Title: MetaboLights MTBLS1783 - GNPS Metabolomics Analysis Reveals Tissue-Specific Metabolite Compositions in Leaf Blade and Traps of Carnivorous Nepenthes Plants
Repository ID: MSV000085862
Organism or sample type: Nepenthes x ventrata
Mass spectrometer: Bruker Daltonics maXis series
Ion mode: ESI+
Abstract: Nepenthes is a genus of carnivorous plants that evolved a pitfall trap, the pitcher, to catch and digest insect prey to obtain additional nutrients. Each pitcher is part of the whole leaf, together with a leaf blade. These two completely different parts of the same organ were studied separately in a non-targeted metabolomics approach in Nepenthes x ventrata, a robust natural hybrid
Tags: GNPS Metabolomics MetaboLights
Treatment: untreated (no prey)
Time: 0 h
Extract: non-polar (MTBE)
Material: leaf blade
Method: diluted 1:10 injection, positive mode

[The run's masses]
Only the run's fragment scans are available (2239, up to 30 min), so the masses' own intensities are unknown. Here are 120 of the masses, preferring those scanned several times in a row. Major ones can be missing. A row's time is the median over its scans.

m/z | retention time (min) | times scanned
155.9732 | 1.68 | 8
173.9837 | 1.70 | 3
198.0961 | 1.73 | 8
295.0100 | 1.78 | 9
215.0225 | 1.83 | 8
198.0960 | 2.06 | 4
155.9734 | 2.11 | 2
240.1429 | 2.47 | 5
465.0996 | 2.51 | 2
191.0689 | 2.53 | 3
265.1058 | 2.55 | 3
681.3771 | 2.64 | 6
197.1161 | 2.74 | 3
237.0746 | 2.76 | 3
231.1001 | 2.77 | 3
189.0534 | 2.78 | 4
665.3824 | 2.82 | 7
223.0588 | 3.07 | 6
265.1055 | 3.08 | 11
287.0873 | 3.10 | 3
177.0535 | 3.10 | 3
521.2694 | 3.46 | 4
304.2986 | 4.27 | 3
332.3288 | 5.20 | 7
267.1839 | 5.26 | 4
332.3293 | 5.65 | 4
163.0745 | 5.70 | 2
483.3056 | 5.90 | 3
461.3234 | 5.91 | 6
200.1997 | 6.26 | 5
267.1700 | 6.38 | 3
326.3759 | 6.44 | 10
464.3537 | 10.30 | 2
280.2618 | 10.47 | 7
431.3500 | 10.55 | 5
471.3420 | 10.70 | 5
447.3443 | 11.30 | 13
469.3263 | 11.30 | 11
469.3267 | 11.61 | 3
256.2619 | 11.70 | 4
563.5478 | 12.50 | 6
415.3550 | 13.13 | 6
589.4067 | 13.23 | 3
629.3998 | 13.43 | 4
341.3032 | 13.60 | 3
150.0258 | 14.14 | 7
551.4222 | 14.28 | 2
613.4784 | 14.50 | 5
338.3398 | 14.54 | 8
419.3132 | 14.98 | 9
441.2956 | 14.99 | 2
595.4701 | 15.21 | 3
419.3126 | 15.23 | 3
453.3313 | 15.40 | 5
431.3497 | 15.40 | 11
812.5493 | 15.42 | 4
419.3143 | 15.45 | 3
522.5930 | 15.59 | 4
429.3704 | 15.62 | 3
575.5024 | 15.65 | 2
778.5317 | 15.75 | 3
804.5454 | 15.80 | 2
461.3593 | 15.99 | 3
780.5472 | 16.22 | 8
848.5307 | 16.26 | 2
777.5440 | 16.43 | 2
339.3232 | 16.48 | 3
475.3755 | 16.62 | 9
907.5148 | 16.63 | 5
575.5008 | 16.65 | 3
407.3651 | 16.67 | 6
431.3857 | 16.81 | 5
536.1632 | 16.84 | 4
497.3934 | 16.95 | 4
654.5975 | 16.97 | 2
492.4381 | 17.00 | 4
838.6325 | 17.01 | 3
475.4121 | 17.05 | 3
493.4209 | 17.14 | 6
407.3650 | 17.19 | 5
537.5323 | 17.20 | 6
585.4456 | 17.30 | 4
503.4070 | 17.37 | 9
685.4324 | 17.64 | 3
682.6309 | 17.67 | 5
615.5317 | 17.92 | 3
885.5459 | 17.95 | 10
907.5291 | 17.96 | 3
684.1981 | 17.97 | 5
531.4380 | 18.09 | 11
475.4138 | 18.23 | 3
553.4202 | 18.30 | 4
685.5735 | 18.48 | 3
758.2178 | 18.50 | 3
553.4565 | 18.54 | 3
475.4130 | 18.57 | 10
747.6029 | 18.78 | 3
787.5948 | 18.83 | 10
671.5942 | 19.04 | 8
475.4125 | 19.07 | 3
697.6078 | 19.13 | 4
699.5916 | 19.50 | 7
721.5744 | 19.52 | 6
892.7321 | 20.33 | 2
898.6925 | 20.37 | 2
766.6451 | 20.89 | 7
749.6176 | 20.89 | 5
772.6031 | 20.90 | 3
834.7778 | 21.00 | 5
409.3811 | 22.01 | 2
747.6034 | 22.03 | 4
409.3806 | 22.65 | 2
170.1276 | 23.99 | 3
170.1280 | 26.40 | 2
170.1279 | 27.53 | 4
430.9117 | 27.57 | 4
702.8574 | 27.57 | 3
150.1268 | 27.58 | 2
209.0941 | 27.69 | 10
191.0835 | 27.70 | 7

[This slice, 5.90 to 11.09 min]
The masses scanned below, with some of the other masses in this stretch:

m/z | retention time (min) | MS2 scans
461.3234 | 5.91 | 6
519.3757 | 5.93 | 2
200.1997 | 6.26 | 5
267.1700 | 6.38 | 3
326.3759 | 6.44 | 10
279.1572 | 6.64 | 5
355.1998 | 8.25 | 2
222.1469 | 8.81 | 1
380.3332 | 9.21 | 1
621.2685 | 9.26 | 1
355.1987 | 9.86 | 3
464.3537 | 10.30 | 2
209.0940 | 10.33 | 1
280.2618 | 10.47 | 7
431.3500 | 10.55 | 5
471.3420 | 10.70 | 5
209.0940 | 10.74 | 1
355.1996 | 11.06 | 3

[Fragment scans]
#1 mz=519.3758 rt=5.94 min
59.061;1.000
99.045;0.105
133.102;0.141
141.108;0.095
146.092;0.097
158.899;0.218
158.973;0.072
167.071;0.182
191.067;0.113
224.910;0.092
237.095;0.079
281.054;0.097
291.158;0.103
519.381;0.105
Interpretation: Fragments with one fitting formula: 167.071 C9H11O3+, 146.092 C5H12N3O2+.

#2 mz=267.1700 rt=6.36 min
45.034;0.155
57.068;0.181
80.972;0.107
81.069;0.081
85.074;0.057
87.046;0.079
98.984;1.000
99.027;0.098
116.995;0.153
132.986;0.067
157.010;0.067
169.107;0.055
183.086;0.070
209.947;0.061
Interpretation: C12H28O4P+; most likely C12H27O4P as [M+H]+. No structure assigned. This scan alone may not settle the call.
Fragment ions: 45.034 C2H5O+; 81.069 C6H9+; 98.984 H4O4P+
Possible structures for C12H27O4P [M+H]+ (probability): 0.12 Tributyl phosphate, CCCCOP(=O)(OCCCC)OCCCC; 0.06 Triisobutyl phosphate, CC(C)COP(=O)(OCC(C)C)OCC(C)C; 0.82 none of these

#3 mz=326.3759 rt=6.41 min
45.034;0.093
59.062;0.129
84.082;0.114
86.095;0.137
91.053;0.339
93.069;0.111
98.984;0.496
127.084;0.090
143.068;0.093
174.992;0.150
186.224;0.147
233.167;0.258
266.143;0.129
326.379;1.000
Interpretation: The ion is C22H48N+. This scan alone may not settle the call.

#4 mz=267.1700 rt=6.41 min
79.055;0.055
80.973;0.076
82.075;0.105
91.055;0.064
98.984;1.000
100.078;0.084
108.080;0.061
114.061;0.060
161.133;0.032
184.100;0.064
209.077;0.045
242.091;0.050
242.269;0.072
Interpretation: C12H28O4P+; most likely C12H27O4P as [M+H]+. No structure assigned. Likely class: Organic phosphoric acids and derivatives.
Fragment ions: 80.973 H2O3P+; 98.984 H4O4P+
Possible structures for C12H27O4P [M+H]+ (probability): 0.13 Triisobutyl phosphate, CC(C)COP(=O)(OCC(C)C)OCC(C)C; 0.09 Tributyl phosphate, CCCCOP(=O)(OCCCC)OCCCC; 0.78 none of these

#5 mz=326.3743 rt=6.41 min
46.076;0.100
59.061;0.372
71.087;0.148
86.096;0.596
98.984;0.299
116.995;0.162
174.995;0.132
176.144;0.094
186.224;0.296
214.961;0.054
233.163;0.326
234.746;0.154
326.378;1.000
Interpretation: Best ion formula, uncertain: C22H48N+. This scan alone may not settle the call. Much of the strong signal is not assigned to this ion.

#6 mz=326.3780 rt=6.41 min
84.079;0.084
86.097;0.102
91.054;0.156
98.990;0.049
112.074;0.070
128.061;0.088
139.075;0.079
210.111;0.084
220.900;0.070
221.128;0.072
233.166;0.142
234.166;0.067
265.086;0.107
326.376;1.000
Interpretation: Best ion formula, uncertain: C22H48N+. This scan alone may not settle the call.

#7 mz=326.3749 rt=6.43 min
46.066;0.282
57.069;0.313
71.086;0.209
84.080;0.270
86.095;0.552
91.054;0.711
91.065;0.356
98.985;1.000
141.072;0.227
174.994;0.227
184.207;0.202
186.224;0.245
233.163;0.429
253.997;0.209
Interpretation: Fragments with one fitting formula: 91.054 C7H7+, 84.080 C5H10N+, 71.086 C5H11+.

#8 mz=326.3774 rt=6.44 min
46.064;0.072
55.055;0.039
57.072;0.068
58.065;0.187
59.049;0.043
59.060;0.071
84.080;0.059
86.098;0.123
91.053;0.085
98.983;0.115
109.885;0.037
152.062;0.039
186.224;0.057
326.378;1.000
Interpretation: The ion is C22H48N+. This scan alone may not settle the call.

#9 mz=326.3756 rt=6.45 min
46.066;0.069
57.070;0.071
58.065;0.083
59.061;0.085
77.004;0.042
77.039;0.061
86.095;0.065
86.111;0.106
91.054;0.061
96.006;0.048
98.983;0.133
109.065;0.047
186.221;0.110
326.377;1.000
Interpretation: Best ion formula, uncertain: C22H48N+.

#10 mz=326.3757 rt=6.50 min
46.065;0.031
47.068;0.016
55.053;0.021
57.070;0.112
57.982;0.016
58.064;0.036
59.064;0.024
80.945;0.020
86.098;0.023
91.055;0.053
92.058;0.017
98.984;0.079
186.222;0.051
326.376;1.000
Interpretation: The ion is C22H48N+.

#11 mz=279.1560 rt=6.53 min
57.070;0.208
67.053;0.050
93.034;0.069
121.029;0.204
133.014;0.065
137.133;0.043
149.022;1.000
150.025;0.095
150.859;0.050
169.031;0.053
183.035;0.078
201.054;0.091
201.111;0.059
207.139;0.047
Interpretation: [M+H]+ of C16H22O4; a weak lead is Dibutyl phthalate, CCCCOC(=O)c1ccccc1C(=O)OCCCC or something close to it. This scan alone may not settle the call.
Fragment ions: 57.070 C4H9+; 137.133 C10H17+; 149.022 C8H5O3+; 201.111 C10H17O4+

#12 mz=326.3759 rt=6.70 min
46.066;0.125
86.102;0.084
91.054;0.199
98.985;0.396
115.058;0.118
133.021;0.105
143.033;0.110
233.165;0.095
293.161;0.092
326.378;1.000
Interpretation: The ion is C22H48N+. This scan alone may not settle the call.

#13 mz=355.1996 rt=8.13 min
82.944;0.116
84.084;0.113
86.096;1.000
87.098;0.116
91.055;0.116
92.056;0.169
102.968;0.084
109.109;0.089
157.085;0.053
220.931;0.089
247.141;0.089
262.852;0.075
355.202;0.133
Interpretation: Best ion formula, uncertain: C21H27N2O3+. This scan alone may not settle the call.
Fragment ions: 86.096 C5H12N+; 91.055 C7H7+; 157.085 C8H13O3+; 355.202 C21H27N2O3+ precursor

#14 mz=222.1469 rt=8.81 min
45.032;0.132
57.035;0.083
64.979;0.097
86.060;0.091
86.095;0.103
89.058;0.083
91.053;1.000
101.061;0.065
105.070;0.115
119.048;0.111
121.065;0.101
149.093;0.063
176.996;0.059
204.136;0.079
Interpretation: Best ion formula, uncertain: C13H20NO2+.
Fragment ions: 86.060 C4H8NO+; 86.095 C5H12N+; 91.053 C7H7+; 105.070 C8H9+; 119.048 C8H7O+; 121.065 C8H9O+

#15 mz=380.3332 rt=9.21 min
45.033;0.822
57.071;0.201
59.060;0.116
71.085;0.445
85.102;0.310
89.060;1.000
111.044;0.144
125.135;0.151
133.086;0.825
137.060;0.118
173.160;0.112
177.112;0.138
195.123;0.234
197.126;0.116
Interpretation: Fragments with one fitting formula: 137.060 C8H9O2+, 133.086 C6H13O3+, 111.044 C6H7O2+, 71.085 C5H11+, 59.060 C2H7N2+, 45.033 C2H5O+.

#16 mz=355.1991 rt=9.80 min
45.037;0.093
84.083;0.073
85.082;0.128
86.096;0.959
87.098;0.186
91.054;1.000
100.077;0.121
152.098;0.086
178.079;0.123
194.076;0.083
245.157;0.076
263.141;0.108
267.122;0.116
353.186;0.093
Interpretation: The ion is C21H27N2O3+. This scan alone may not settle the call.
Fragment ions: 86.096 C5H12N+; 91.054 C7H7+

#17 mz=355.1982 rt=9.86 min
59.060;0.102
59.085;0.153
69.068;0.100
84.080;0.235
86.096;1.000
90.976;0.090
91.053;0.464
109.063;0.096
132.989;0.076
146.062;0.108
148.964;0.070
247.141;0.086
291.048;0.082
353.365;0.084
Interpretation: Best ion formula, uncertain: C21H27N2O3+. This scan alone may not settle the call.
Fragment ions: 59.060 C2H7N2+; 59.085 C4H11+; 84.080 C5H10N+; 86.096 C5H12N+; 91.053 C7H7+

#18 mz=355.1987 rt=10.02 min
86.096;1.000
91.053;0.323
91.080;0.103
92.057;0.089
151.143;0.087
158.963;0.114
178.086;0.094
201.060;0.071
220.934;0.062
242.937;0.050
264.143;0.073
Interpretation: Best ion formula, uncertain: C21H27N2O3+. This scan alone may not settle the call.
Fragment ions: 86.096 C5H12N+; 91.053 C7H7+; 178.086 C10H12NO2+

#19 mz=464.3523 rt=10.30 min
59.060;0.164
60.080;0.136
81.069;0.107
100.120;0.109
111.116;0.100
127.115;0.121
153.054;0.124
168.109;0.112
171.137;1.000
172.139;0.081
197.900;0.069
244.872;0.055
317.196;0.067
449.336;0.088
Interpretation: Fragments with one fitting formula: 111.116 C8H15+, 81.069 C6H9+, 60.080 C3H10N+, 59.060 C2H7N2+.

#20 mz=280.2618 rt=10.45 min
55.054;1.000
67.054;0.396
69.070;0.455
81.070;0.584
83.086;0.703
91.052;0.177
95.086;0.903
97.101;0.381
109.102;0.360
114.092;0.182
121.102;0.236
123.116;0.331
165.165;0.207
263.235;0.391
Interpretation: Tentatively the lipid FA 18:2 amide (C18H33NO, [M+H]+).
Fragment ions: 55.054 C4H7+; 67.054 C5H7+; 69.070 C5H9+; 81.070 C6H9+; 83.086 C6H11+; 95.086 C7H11+; 97.101 C7H13+; 114.092 C6H12NO+; 121.102 C9H13+; 123.116 C9H15+

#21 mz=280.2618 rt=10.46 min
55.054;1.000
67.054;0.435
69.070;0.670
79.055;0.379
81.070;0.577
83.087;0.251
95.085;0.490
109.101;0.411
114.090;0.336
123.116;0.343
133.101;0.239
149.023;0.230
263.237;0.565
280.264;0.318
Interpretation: Tentatively the lipid FA 18:2 amide (C18H33NO, [M+H]+).
Fragment ions: 55.054 C4H7+; 67.054 C5H7+; 69.070 C5H9+; 79.055 C6H7+; 81.070 C6H9+; 95.085 C7H11+; 109.101 C8H13+; 114.090 C6H12NO+; 123.116 C9H15+; 133.101 C10H13+; 263.237 C18H31O+; 280.264 C18H34NO+ precursor

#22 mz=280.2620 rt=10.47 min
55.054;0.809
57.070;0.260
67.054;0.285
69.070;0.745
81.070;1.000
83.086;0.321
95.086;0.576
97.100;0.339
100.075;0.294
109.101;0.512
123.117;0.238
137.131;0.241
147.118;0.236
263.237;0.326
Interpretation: Tentatively the lipid FA 18:2 amide (C18H33NO, [M+H]+).
Fragment ions: 55.054 C4H7+; 57.070 C4H9+; 67.054 C5H7+; 69.070 C5H9+; 81.070 C6H9+; 83.086 C6H11+; 95.086 C7H11+; 97.100 C7H13+; 100.075 C5H10NO+; 109.101 C8H13+; 123.117 C9H15+; 137.131 C10H17+; 263.237 C18H31O+

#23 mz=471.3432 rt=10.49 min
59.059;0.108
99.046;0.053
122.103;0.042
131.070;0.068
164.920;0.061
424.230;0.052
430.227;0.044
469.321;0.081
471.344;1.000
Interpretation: Best ion formula, uncertain: C30H47O4+. This scan alone may not settle the call.

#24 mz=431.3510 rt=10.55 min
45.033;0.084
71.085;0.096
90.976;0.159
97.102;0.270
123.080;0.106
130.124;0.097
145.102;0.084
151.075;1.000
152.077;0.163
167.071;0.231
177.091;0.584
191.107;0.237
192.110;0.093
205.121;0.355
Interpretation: The ion is C28H47O3+. This scan alone may not settle the call.
Fragment ions: 45.033 C2H5O+; 71.085 C5H11+; 97.102 C7H13+; 123.080 C8H11O+; 151.075 C9H11O2+; 167.071 C9H11O3+; 177.091 C11H13O2+; 191.107 C12H15O2+

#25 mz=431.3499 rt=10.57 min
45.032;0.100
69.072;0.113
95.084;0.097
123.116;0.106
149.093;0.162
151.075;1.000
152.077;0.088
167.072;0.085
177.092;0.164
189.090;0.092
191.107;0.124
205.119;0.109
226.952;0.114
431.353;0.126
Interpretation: Best ion formula, uncertain: C28H47O3+.
Fragment ions: 123.116 C9H15+; 151.075 C9H11O2+; 189.090 C12H13O2+; 191.107 C12H15O2+; 431.353 C28H47O3+ precursor

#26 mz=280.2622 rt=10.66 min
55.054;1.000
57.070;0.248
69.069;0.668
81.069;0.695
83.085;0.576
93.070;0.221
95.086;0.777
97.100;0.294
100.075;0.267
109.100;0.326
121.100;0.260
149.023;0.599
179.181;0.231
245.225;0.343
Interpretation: Tentatively the lipid FA 18:2 amide (C18H33NO, [M+H]+).
Fragment ions: 55.054 C4H7+; 57.070 C4H9+; 69.069 C5H9+; 81.069 C6H9+; 83.085 C6H11+; 93.070 C7H9+; 100.075 C5H10NO+; 109.100 C8H13+; 121.100 C9H13+; 245.225 C18H29+

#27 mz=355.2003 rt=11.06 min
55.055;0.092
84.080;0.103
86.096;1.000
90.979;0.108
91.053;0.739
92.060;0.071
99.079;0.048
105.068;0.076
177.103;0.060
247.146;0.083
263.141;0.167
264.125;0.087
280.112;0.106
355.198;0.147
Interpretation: The ion is C21H27N2O3+. This scan alone may not settle the call.
Fragment ions: 84.080 C5H10N+; 86.096 C5H12N+; 91.053 C7H7+; 177.103 C10H13N2O+; 355.198 C21H27N2O3+ precursor

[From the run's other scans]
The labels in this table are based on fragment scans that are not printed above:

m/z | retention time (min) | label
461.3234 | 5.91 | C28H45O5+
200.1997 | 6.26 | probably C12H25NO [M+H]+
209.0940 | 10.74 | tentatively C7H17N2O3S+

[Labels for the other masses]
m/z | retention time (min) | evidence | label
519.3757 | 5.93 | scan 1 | unlabelled
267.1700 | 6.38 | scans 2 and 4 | probably C12H27O4P [M+H]+
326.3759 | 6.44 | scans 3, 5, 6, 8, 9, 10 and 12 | probably C22H48N+
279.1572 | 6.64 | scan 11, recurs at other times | tentatively Dibutyl phthalate or an isomer, C16H22O4 [M+H]+, usually a lab contaminant (perhaps background, or a peak's tail)
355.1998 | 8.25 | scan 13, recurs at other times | tentatively C21H27N2O3+ (perhaps background, or a peak's tail)
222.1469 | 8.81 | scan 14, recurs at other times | tentatively C13H20NO2+ (perhaps background, or a peak's tail)
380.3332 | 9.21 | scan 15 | unlabelled
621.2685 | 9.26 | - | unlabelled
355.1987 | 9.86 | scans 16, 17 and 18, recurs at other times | probably C21H27N2O3+ (perhaps background, or a peak's tail)
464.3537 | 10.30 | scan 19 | unlabelled
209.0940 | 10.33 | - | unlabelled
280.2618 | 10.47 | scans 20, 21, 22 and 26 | tentatively FA 18:2 amide, C18H33NO [M+H]+
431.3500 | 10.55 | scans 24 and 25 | probably C28H47O3+
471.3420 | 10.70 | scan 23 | tentatively C30H47O4+
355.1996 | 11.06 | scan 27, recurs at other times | probably C21H27N2O3+ (perhaps background, or a peak's tail)